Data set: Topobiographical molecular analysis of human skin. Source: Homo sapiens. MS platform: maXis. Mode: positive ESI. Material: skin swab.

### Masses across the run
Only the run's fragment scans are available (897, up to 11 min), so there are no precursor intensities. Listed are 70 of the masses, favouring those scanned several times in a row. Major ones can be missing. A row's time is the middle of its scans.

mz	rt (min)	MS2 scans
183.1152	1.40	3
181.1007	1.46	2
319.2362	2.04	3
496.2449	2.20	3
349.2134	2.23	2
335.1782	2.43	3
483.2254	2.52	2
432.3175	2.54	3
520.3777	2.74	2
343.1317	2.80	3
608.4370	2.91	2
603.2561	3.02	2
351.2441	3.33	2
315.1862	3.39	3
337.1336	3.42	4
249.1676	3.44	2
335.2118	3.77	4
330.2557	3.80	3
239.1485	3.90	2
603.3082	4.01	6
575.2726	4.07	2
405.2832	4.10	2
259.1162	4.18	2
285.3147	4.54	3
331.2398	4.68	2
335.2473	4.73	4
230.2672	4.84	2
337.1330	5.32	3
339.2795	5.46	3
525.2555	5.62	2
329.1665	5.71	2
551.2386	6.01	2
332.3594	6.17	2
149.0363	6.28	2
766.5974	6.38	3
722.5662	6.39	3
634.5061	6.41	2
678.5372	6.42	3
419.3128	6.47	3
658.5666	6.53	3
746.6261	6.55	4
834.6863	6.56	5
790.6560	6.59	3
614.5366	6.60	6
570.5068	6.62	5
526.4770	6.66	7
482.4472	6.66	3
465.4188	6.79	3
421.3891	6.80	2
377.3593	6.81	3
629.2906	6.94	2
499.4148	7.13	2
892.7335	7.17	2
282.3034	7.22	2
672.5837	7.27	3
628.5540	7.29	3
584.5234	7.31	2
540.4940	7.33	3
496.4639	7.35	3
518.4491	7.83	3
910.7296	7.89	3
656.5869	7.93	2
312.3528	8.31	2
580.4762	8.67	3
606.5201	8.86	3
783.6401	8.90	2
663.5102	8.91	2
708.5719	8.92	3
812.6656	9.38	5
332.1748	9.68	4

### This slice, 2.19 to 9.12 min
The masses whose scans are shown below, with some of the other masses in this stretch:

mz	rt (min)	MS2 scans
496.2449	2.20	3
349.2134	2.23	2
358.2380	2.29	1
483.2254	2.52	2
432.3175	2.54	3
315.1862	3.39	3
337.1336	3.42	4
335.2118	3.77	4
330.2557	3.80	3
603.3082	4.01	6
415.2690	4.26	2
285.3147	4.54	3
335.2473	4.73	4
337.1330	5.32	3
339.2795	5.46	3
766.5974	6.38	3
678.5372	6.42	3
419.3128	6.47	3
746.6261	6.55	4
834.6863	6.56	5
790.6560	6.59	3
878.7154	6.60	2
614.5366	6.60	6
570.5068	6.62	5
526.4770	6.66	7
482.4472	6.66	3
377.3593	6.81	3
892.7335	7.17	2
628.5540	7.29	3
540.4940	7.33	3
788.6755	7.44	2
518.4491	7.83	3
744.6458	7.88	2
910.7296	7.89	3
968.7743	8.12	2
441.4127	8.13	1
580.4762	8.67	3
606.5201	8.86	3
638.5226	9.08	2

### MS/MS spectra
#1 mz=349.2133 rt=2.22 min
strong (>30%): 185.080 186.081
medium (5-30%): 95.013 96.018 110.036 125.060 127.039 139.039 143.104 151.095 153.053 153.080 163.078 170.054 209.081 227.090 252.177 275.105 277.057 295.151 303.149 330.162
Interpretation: Tentative composition C22H30NaO2+. This ion alone may not settle the call.

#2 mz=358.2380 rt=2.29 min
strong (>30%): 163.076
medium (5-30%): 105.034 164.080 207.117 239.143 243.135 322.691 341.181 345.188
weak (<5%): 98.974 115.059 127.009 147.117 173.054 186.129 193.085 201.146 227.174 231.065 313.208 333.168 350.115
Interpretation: Tentative composition C22H32NO3+.
Assigned peaks: 243.135 = C16H19O2+ | 239.143 = C17H19O+ | 201.146 = C11H21O3+ | 193.085 = C11H13O3+ | 186.129 = C13H16N+ | 163.076 = C10H11O2+ | 147.117 = C11H15+ | 105.034 = C7H5O+

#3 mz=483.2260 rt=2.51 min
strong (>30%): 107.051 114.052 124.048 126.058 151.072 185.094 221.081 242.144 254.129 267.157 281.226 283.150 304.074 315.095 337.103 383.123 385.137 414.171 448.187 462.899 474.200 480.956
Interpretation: Tentative composition C20H36N4NaO6S+. This ion alone may not settle the call.
Assigned peaks: 414.171 = C18H28N3O6S+ | 383.123 = C15H24N2NaO6S+ | 337.103 = C15H22NaO5S+ | 315.095 = C11H20N2NaO5S+ | 242.144 = C9H21N3NaO3+ | 114.052 = C3H9NNaO2+ | 107.051 = C4H11OS+

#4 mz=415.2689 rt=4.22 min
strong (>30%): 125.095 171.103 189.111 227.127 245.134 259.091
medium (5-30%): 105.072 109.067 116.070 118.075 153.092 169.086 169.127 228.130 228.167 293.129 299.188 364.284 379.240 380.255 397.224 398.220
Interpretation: Tentative composition C22H39O7+.

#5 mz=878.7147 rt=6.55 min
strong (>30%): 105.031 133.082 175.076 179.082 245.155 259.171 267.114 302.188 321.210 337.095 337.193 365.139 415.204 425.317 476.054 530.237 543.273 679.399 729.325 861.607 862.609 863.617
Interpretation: Tentative composition C56H96NO6+. This scan alone may not settle the call.

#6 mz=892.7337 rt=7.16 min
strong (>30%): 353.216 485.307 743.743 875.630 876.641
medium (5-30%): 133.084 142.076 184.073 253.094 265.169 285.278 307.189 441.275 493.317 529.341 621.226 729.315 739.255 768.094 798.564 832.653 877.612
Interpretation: Tentative composition C57H98NO6+. This scan alone may not settle the call.

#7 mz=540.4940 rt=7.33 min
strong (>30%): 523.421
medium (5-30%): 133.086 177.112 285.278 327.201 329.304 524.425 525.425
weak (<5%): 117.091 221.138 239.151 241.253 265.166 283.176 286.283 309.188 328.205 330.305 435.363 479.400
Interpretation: Tentative composition C33H66NO4+. Much of the strong signal is not assigned to this ion.

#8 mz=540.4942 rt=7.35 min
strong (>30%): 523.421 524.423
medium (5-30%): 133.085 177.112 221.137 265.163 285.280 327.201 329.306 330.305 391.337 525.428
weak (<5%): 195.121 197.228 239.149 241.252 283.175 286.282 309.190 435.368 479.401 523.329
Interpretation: Tentative composition C33H66NO4+. Much of the strong signal is not assigned to this ion.

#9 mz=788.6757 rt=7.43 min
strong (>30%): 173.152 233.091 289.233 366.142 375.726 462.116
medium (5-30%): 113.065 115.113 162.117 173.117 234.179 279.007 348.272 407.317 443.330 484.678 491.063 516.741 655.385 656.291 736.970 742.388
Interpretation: Tentative composition C49H90NO6+.

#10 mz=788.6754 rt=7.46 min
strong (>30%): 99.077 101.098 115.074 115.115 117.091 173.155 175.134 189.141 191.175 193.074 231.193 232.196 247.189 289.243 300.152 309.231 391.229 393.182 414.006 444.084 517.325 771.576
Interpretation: Tentative composition C49H90NO6+.

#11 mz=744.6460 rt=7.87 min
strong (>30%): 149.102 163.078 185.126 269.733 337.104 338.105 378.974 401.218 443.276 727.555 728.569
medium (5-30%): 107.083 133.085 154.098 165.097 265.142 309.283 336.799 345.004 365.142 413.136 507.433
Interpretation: Tentative composition C47H86NO5+.

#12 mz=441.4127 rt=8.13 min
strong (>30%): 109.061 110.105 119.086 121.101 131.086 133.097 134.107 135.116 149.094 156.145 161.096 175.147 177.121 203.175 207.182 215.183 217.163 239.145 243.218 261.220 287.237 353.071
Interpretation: Tentative composition C31H53O+. This scan alone may not settle the call.

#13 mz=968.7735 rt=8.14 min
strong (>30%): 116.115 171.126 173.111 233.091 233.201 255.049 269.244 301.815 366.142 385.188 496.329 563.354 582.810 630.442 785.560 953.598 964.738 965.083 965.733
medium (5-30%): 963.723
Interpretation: Tentative composition C63H102NO6+.

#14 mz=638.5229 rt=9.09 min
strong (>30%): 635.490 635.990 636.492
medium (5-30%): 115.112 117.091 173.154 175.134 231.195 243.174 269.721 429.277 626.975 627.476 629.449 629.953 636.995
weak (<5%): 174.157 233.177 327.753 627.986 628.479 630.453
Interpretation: Tentative composition C34H72NO9+. This scan alone may not settle the call.

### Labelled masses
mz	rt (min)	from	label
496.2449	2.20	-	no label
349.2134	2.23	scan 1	tentatively C22H30NaO2+
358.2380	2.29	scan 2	tentatively C22H32NO3+
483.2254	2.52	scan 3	tentatively C20H36N4NaO6S+
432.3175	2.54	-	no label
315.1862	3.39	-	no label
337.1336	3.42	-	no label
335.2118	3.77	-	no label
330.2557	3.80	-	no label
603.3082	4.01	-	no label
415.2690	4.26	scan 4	tentatively C22H39O7+
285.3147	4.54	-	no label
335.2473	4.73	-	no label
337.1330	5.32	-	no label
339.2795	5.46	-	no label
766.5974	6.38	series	likely a PEG-type polymer or detergent, in a series with steps of C2H4O
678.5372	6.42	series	likely a PEG-type polymer or detergent, in a series with steps of C2H4O
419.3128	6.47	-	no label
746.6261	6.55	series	likely a PEG-type polymer or detergent, in a series with steps of C2H4O
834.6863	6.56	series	likely a PEG-type polymer or detergent, in a series with steps of C2H4O
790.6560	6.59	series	likely a PEG-type polymer or detergent, in a series with steps of C2H4O
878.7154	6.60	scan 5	tentatively C56H96NO6+, in a PEG-type series, so probably a contaminant
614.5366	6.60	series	likely a PEG-type polymer or detergent, in a series with steps of C2H4O
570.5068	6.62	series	likely a PEG-type polymer or detergent, in a series with steps of C2H4O
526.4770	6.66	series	likely a PEG-type polymer or detergent, in a series with steps of C2H4O
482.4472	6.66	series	likely a PEG-type polymer or detergent, in a series with steps of C2H4O
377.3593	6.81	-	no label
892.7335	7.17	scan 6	tentatively C57H98NO6+, in a PEG-type series, so probably a contaminant
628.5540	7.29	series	likely a PEG-type polymer or detergent, in a series with steps of C2H4O
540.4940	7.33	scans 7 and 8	tentatively C33H66NO4+ (the spectrum may be mixed), in a PEG-type series, so probably a contaminant
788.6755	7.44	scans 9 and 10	tentatively C49H90NO6+
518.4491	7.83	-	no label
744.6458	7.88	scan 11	tentatively C47H86NO5+, in a PEG-type series, so probably a contaminant
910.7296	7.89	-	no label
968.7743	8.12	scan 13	tentatively C63H102NO6+
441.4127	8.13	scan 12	tentatively C31H53O+
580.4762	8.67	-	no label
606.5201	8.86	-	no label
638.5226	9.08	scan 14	tentatively C34H72NO9+